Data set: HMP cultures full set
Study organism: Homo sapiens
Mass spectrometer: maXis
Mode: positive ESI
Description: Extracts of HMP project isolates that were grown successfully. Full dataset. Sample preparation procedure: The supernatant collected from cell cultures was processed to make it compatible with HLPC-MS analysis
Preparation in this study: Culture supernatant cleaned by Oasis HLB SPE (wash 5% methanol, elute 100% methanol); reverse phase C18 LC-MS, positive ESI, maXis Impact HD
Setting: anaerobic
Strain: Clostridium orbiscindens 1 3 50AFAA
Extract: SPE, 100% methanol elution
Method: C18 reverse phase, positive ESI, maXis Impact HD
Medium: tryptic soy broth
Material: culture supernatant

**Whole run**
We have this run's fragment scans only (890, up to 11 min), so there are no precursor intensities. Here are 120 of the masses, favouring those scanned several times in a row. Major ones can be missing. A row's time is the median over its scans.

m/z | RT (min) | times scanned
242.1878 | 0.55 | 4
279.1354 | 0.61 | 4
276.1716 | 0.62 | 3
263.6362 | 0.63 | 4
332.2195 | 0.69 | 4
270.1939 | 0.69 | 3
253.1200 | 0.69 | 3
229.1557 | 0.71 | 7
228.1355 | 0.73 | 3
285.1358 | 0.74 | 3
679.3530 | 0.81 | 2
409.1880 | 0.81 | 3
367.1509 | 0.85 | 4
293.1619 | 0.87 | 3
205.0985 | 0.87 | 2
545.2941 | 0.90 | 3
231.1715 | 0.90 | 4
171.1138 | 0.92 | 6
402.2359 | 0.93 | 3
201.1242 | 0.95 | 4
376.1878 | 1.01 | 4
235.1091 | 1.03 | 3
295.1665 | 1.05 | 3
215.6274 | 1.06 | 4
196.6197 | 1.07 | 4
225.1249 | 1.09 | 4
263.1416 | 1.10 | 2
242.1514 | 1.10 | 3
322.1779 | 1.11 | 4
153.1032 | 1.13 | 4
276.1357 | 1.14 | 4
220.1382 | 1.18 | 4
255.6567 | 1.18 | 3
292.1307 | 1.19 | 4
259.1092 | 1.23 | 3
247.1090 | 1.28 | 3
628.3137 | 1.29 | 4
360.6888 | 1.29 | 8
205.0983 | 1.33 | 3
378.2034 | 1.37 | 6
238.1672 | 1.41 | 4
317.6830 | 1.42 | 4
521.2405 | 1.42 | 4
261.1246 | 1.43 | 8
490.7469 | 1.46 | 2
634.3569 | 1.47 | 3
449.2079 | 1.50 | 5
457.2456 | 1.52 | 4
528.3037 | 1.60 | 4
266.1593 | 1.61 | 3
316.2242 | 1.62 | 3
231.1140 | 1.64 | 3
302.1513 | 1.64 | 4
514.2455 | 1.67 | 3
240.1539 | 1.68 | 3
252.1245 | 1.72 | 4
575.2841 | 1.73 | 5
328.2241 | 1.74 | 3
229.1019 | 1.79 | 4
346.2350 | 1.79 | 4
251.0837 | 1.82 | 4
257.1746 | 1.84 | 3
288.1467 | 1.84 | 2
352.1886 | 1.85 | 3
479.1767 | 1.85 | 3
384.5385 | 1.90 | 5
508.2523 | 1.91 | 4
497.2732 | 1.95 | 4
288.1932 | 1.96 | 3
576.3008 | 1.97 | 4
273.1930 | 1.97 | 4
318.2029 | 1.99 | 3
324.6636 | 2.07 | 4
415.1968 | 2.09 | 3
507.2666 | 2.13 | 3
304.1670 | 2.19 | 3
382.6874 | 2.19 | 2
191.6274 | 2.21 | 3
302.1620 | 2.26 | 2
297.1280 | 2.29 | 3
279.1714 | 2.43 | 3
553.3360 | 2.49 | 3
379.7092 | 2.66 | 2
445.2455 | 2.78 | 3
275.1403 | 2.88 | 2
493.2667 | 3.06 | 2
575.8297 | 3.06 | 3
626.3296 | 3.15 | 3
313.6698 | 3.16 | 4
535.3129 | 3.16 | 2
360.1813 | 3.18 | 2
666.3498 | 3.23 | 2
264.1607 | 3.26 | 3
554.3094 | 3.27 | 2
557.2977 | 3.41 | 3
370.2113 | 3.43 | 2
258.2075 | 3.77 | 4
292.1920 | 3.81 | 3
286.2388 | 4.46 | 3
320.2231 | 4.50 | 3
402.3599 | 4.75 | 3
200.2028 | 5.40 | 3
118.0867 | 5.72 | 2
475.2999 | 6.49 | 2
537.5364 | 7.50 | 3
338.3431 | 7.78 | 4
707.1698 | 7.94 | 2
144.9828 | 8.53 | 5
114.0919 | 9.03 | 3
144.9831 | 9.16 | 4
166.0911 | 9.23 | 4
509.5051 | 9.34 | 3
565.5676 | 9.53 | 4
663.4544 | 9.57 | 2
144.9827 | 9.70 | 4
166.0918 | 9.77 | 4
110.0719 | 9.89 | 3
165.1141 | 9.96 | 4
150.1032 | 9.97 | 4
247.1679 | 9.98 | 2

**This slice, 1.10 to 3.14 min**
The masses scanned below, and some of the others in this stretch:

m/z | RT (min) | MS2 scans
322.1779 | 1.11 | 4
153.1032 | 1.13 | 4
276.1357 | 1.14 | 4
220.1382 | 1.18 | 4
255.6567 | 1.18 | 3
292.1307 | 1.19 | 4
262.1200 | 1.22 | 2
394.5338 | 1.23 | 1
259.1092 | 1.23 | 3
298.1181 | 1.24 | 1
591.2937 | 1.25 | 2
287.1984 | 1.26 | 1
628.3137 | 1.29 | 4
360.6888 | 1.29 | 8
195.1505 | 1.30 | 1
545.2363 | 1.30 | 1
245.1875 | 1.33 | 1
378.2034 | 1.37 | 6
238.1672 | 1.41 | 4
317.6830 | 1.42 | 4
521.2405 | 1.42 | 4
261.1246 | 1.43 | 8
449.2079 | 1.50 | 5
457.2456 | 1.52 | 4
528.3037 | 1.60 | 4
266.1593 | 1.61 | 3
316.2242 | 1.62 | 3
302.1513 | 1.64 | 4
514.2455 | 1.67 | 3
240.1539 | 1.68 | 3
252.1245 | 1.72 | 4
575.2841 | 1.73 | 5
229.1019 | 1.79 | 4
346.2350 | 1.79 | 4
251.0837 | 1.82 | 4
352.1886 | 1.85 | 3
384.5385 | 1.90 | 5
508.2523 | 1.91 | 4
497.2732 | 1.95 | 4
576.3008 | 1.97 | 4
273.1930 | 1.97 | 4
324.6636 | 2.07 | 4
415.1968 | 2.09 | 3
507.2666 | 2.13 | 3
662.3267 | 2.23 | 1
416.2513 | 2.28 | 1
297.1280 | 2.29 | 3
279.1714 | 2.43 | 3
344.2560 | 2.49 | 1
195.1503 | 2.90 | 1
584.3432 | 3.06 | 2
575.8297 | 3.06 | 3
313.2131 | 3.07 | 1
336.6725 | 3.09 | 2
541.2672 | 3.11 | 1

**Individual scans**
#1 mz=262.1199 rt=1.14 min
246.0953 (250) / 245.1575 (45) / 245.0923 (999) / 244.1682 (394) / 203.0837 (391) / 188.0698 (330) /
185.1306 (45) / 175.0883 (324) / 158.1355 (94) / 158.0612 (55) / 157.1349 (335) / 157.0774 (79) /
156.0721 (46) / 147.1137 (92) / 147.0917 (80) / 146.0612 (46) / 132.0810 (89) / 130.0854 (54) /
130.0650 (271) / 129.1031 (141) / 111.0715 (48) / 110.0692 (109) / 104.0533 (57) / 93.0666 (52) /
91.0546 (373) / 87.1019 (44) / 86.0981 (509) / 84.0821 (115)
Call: Tentatively Glycyl-tryptophan, NCC(=O)NC(Cc1c[nH]c2ccccc12)C(=O)O or a related isomer (C13H15N3O3, [M+H]+). Confidence 0.50.
Annotated peaks: 84.0821: C5H10N+ (loss of C8H6N2O3); 91.0546: C7H7+ (loss of C6H9N3O3); 93.0666: C2H9N2O2+ (loss of C11H7NO); 130.0650: C9H8N+ (loss of C4H8N2O3); 132.0810: C9H10N+ (loss of C4H6N2O3); 146.0612: C9H8NO+ (loss of C4H8N2O2); 147.0917: C9H11N2+ (loss of C4H5NO3); 157.0774: C10H9N2+ (loss of C3H7NO3); 158.0612: C10H8NO+ (loss of C3H8N2O2); 175.0883: C10H11N2O+ (loss of C3H5NO2); 203.0837: C11H11N2O2+ (loss of C2H5NO); 245.0923: C13H13N2O3+ (loss of NH3)
Candidates for C13H15N3O3 [M+H]+, with the chance of each: Glycyl-tryptophan, NCC(=O)NC(Cc1c[nH]c2ccccc12)C(=O)O (0.25); Trp-gly, NC(Cc1c[nH]c2ccccc12)C(=O)NCC(=O)O (0.06); other (0.69)

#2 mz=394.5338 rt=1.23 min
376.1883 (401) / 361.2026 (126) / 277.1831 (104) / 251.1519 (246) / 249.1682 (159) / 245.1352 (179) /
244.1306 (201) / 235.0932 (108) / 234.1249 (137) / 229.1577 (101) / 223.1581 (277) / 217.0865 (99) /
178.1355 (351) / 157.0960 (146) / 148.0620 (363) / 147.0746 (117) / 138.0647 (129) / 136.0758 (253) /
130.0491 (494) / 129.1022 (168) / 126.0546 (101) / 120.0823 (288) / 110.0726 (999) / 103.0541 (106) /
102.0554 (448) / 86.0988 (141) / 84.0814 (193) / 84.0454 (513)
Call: Low-mass fragments fit 102.0554 C4H8NO2+, 84.0814 C5H10N+, 84.0454 C4H6NO+. Possible markers: 84.0814 (lysine or pipecolate immonium), 84.0454 (glutamate or glutamine fragment).

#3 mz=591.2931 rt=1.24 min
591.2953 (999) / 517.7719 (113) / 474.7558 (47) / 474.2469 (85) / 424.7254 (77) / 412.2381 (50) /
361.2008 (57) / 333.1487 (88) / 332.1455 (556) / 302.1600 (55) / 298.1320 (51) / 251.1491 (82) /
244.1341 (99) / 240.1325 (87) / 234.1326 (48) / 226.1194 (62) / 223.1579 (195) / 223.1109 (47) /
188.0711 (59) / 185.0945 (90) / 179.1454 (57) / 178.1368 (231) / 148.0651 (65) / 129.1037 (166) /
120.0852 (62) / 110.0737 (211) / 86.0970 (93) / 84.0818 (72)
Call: Candidate ion formulas, none certain: C32H40FN6O2S+ 0.25. Low-mass fragments fit 129.1037 C6H13N2O+, 86.0970 C5H12N+, 84.0818 C5H10N+. Possible markers: 86.0970 (leucine or isoleucine immonium).

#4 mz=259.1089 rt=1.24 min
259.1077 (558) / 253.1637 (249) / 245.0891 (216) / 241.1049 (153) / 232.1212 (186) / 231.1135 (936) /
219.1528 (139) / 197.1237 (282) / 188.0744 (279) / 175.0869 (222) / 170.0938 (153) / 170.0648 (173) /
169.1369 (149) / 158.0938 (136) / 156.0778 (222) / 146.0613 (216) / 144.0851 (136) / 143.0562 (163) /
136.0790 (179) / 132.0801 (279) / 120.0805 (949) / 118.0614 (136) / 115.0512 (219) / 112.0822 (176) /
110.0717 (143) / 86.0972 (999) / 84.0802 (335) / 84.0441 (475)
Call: Ion C14H15N2O3+, likely [M+H]+ of C14H14N2O3; structure open.

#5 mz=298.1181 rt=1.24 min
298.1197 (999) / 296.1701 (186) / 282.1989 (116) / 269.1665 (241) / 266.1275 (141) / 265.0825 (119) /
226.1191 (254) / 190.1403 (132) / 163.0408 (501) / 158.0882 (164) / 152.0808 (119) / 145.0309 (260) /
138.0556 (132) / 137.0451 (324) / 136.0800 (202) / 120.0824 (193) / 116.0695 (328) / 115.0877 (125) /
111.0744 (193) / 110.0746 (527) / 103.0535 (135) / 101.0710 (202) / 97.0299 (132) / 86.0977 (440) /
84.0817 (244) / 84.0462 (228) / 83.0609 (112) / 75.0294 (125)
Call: Ion formula probably C14H17N3NaO3+. This ion alone may not settle the call.

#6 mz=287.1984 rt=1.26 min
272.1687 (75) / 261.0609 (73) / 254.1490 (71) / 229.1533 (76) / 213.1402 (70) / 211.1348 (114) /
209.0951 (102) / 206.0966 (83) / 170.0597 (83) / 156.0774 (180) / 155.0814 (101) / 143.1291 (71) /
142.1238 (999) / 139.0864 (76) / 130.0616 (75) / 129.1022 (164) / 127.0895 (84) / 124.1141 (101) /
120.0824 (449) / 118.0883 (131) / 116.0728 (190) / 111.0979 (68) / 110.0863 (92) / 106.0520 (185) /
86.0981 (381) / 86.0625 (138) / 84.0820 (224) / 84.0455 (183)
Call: Ion formula probably C14H27N2O4+. Confidence 0.52.
Annotated peaks: 84.0455: C4H6NO+; 84.0820: C5H10N+; 86.0981: C5H12N+; 129.1022: C6H13N2O+ (loss of C8H14O3); 139.0864: C7H11N2O+ (loss of C7H16O3); 142.1238: C8H16NO+ (loss of C6H11NO3); 155.0814: C7H11N2O2+ (loss of C7H16O2); 211.1348: C12H19O3+ (loss of C2H8N2O)

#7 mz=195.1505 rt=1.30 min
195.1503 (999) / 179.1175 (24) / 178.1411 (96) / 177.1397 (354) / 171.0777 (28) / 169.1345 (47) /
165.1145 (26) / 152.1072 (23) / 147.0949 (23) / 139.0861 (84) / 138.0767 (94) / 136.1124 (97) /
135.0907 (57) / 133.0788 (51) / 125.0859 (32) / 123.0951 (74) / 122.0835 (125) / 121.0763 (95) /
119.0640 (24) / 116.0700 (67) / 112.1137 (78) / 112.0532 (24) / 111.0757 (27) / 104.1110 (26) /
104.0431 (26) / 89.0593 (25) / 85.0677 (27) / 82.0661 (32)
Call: Ion formula probably C11H19N2O+. Confidence 0.89.
Annotated peaks: 82.0661: C5H8N+ (loss of C6H11NO); 112.1137: C7H14N+ (loss of C4H5NO); 121.0763: C7H9N2+ (loss of C4H10O); 122.0835: C7H10N2+•; 136.1124: C9H14N+ (loss of C2H5NO); 152.1072: C9H14NO+ (loss of C2H5N); 169.1345: C9H17N2O+ (loss of C2H2); 177.1397: C11H17N2+ (loss of H2O); 195.1503: C11H19N2O+ (precursor)

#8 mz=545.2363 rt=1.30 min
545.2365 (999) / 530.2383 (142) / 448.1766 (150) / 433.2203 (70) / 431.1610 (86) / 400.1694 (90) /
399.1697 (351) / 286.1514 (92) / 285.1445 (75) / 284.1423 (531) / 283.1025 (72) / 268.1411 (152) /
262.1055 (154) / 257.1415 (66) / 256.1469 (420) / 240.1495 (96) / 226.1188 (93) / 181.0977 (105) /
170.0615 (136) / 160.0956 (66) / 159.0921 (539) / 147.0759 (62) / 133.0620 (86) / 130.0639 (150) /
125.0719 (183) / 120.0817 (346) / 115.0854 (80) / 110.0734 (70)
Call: Ion formula probably C25H33N6O8+. A better scan would help confirm this. Confidence 0.79.
Annotated peaks: 125.0719: C6H9N2O+; 133.0620: C4H9N2O3+; 159.0921: C10H11N2+; 170.0615: C11H8NO+; 181.0977: C9H13N2O2+; 240.1495: C15H18N3+; 256.1469: C15H18N3O+; 262.1055: C9H16N3O6+; 399.1697: C20H23N4O5+ (loss of C5H10N2O3); 400.1694: C24H22N3O3+; 433.2203: C20H29N6O5+ (loss of C5H4O3); 545.2365: C25H33N6O8+ (precursor)

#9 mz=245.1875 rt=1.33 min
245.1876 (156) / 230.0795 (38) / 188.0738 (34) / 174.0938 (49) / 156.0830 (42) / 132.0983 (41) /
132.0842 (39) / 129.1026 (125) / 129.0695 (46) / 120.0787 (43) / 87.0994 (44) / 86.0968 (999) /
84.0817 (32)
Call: Likely Leucylleucine, CC(C)CC(N)C(=O)NC(CC(C)C)C(=O)O or a close isomer (C12H24N2O3, [M+H]+). Confidence 0.73. Class: Carboxylic acids and derivatives.
Annotated peaks: 86.0968: C5H12N+ (loss of C7H13NO3); 129.1026: C6H13N2O+ (loss of C6H12O2); 245.1876: C12H25N2O3+ (precursor)

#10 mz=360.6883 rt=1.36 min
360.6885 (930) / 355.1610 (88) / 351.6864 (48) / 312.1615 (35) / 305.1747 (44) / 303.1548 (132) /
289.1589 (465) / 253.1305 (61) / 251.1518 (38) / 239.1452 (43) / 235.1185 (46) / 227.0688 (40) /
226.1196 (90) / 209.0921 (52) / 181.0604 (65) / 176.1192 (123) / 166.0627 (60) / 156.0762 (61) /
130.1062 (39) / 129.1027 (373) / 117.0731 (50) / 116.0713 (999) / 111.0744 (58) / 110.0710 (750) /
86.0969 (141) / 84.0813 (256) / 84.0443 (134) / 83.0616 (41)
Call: Low-mass fragments fit 116.0713 C5H10NO2+, 86.0969 C5H12N+, 84.0813 C5H10N+, 84.0443 C4H6NO+. Possible markers: 84.0813 (lysine or pipecolate immonium).

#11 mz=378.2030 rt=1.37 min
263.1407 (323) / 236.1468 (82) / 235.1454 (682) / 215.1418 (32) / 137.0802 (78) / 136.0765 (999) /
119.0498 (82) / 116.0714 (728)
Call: Likely Tyr-Val-Pro, CC(C)C(NC(=O)C(N)Cc1ccc(O)cc1)C(=O)N1CCCC1C(=O)O or a close isomer (C19H27N3O5, [M+H]+). Confidence 0.78.
Annotated peaks: 116.0714: C5H10NO2+; 119.0498: C8H7O+; 136.0765: C8H10NO+; 235.1454: C13H19N2O2+ (loss of C6H9NO3); 263.1407: C14H19N2O3+ (loss of C5H9NO2)

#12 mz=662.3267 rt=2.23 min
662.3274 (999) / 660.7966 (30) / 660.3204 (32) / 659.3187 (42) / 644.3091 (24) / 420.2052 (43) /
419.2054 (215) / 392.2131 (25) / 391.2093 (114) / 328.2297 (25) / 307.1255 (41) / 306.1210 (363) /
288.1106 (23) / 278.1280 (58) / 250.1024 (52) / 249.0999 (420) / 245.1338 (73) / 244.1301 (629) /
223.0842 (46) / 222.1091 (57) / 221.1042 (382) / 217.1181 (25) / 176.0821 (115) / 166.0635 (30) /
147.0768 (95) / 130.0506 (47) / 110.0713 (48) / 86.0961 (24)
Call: Ion C29H44N9O9+, likely [M+H]+ of C29H43N9O9; structure open. Confidence 0.95. Class: Polypeptides.
Annotated peaks: 110.0713: C5H8N3+; 130.0506: C5H8NO3+; 147.0768: C5H11N2O3+; 176.0821: C9H10N3O+; 223.0842: C9H11N4O3+; 244.1301: C10H18N3O4+; 662.3274: C29H44N9O9+ (precursor)
Candidates for C29H43N9O9 [M+H]+, with the chance of each: CC(C)CC(NC(=O)CNC(=O)C(Cc1cnc[nH]1)NC(=O)C1CCC(=O)N1)C(=O)N1CCCC1C(=O)NC(CCC(N)=O)C(=O)O (in silico) (0.12); CCC(C)C(NC(=O)CNC(=O)C(Cc1cnc[nH]1)NC(=O)C1CCC(=O)N1)C(=O)N1CCCC1C(=O)NC(CCC(N)=O)C(=O)O (in silico) (0.09); other (0.79)

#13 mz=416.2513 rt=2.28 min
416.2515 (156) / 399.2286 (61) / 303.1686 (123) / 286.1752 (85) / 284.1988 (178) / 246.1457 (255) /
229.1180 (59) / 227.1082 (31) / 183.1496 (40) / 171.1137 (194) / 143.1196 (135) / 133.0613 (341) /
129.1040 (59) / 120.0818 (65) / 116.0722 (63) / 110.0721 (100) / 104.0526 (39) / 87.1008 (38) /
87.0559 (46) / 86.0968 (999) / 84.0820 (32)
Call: Ion C18H34N5O6+, likely [M+H]+ of C18H33N5O6; structure open. Confidence 0.91.
Annotated peaks: 86.0968: C5H12N+; 87.0559: C3H7N2O+; 110.0721: C5H8N3+; 116.0722: C5H10NO2+; 129.1040: C6H13N2O+; 133.0613: C4H9N2O3+; 143.1196: C7H15N2O+; 171.1137: C8H15N2O2+; 246.1457: C10H20N3O4+ (loss of C8H14N2O2); 284.1988: C14H26N3O3+ (loss of C4H8N2O3); 286.1752: C8H24N5O6+ (loss of C10H10); 303.1686: C12H23N4O5+ (loss of C6H11NO); 399.2286: C18H31N4O6+ (loss of NH3); 416.2515: C18H34N5O6+ (precursor)

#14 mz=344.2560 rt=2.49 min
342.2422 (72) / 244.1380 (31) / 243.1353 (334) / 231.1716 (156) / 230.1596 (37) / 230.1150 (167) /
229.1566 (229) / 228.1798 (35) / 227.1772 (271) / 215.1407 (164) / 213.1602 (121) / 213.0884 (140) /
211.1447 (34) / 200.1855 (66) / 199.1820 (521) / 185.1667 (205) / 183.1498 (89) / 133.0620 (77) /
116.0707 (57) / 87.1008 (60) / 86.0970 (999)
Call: Ion C17H34N3O4+, likely [M+H]+ of C17H33N3O4; structure open. Confidence 0.94.
Annotated peaks: 86.0970: C5H12N+; 116.0707: C5H10NO2+; 133.0620: C4H9N2O3+; 183.1498: C10H19N2O+ (loss of C7H15NO3); 185.1667: C10H21N2O+ (loss of C7H13NO3); 199.1820: C11H23N2O+ (loss of C6H11NO3); 213.1602: C11H21N2O2+ (loss of C6H13NO2); 215.1407: C10H19N2O3+ (loss of C7H15NO); 227.1772: C12H23N2O2+ (loss of C5H11NO2); 229.1566: C11H21N2O3+ (loss of C6H13NO); 230.1150: C9H16N3O4+ (loss of C8H18); 231.1716: C11H23N2O3+ (loss of C6H11NO); 243.1353: C11H19N2O4+ (loss of C6H15N)

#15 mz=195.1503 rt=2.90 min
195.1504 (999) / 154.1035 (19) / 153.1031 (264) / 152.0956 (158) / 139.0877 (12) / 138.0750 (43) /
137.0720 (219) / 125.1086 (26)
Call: Ion formula C11H19N2O+; adduct and structure open. Confidence 1.00.
Annotated peaks: 125.1086: C7H13N2+ (loss of C4H6O); 137.0720: C7H9N2O+ (loss of C4H10); 139.0877: C7H11N2O+ (loss of C4H8); 152.0956: C8H12N2O+•; 153.1031: C8H13N2O+ (loss of C3H6); 195.1504: C11H19N2O+ (precursor)

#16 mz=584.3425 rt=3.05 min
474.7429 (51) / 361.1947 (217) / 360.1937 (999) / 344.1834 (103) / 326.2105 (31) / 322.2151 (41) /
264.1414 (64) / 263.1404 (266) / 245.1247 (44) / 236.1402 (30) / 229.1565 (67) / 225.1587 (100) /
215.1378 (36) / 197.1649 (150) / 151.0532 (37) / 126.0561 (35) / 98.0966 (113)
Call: Ion C31H46N5O6+, likely [M+H]+ of C31H45N5O6; structure open. Confidence 0.92. Class: Polypeptides.
Annotated peaks: 98.0966: C6H12N+; 225.1587: C10H19N5O+•; 229.1565: C11H21N2O3+; 245.1247: C9H17N4O4+; 263.1404: C14H19N2O3+; 322.2151: C17H28N3O3+; 344.1834: C15H26N3O6+; 360.1937: C19H26N3O4+

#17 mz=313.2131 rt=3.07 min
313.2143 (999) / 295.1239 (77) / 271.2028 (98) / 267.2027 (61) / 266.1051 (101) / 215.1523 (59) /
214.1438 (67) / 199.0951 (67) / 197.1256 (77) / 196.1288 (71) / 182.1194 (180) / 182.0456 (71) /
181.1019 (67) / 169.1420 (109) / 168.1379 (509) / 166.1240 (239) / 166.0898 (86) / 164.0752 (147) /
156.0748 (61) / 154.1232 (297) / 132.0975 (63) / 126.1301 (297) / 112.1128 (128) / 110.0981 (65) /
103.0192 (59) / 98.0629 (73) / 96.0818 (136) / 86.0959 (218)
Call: Ion C16H29N2O4+, likely [M+H]+ of C16H28N2O4; structure open.

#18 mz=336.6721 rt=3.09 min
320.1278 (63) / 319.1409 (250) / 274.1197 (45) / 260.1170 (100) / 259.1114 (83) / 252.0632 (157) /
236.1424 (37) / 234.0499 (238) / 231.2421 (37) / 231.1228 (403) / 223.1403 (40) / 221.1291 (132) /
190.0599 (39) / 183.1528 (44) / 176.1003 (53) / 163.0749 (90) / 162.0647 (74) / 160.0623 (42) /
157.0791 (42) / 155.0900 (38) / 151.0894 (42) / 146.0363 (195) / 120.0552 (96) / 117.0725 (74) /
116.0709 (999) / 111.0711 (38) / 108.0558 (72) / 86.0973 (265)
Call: Low-mass fragments fit 116.0709 C5H10NO2+, 108.0558 C5H6N3+, 86.0973 C5H12N+. Possible markers: 86.0973 (leucine or isoleucine immonium).

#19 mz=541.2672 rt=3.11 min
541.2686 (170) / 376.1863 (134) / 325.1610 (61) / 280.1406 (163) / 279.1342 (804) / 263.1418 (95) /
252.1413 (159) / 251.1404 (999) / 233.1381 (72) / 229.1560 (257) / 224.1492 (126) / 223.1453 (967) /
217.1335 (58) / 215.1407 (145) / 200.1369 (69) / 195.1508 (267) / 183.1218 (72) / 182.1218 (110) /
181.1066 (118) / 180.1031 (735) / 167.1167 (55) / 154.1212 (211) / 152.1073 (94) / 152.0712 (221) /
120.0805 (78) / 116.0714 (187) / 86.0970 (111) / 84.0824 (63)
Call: Low-mass fragments fit 116.0714 C5H10NO2+, 86.0970 C5H12N+.

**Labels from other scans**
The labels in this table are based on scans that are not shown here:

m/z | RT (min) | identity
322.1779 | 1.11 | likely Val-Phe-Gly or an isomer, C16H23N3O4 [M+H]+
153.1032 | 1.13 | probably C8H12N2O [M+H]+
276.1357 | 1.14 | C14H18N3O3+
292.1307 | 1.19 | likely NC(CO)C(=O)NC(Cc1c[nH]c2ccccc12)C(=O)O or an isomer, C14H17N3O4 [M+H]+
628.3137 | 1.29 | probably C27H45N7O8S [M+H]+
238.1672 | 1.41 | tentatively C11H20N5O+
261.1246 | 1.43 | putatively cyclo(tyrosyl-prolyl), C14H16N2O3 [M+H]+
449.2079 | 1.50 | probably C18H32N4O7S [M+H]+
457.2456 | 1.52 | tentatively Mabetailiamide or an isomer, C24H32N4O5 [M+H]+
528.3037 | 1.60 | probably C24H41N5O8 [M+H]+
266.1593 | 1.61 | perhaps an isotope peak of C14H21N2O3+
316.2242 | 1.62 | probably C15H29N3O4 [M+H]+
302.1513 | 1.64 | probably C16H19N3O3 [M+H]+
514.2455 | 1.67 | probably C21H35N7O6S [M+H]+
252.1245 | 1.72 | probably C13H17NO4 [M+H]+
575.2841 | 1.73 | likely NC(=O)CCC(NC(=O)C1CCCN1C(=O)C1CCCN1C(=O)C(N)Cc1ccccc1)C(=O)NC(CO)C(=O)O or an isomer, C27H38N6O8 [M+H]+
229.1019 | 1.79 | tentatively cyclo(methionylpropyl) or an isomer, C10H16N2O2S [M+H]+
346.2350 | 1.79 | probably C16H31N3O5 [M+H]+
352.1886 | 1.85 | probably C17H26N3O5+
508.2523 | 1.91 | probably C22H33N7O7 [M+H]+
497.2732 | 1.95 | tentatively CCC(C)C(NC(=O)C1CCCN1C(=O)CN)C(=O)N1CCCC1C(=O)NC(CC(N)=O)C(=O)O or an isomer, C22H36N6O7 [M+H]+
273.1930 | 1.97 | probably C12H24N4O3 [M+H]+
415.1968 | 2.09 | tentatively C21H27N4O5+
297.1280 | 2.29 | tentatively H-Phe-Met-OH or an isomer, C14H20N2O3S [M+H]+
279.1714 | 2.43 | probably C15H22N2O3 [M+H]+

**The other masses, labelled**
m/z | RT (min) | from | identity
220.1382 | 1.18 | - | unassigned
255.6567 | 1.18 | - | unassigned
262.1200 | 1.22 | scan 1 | tentatively Glycyl-tryptophan or an isomer, C13H15N3O3 [M+H]+
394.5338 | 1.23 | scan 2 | unassigned
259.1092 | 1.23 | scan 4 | probably C14H14N2O3 [M+H]+
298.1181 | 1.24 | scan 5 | tentatively C14H17N3NaO3+
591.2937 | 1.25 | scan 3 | unassigned
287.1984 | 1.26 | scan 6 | tentatively C14H27N2O4+
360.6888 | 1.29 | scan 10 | unassigned
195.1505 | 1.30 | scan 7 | tentatively C11H19N2O+
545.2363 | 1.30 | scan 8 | tentatively C25H33N6O8+
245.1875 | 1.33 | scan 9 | likely Leucylleucine or an isomer, C12H24N2O3 [M+H]+
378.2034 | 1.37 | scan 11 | likely Tyr-Val-Pro or an isomer, C19H27N3O5 [M+H]+
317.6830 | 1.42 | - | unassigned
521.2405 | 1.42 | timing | probably [2M+H]+ of the molecule that gives 261.1246 (putatively cyclo(tyrosyl-prolyl))
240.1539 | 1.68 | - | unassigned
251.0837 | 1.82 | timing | probably [M+Na]+ of the molecule that gives 229.1019 (tentatively cyclo(methionylpropyl) or an isomer)
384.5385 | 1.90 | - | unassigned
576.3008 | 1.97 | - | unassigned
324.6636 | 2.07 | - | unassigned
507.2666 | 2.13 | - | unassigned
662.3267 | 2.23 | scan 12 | probably C29H43N9O9 [M+H]+
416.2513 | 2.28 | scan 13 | probably C18H33N5O6 [M+H]+
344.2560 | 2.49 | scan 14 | probably C17H33N3O4 [M+H]+
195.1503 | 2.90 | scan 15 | C11H19N2O+
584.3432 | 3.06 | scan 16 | probably C31H45N5O6 [M+H]+
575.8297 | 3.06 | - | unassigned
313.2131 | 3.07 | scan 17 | probably C16H28N2O4 [M+H]+
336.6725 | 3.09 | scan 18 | unassigned
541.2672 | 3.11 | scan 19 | unassigned

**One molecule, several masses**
- At 1.43 min, 2 masses probably come from one molecule, putatively cyclo(tyrosyl-prolyl) (C14H16N2O3): 261.1246 [M+H]+ and 521.2405 [2M+H]+.
- At 1.79 min, 2 masses probably come from one molecule, tentatively cyclo(methionylpropyl) or an isomer (C10H16N2O2S): 229.1019 [M+H]+ and 251.0837 [M+Na]+.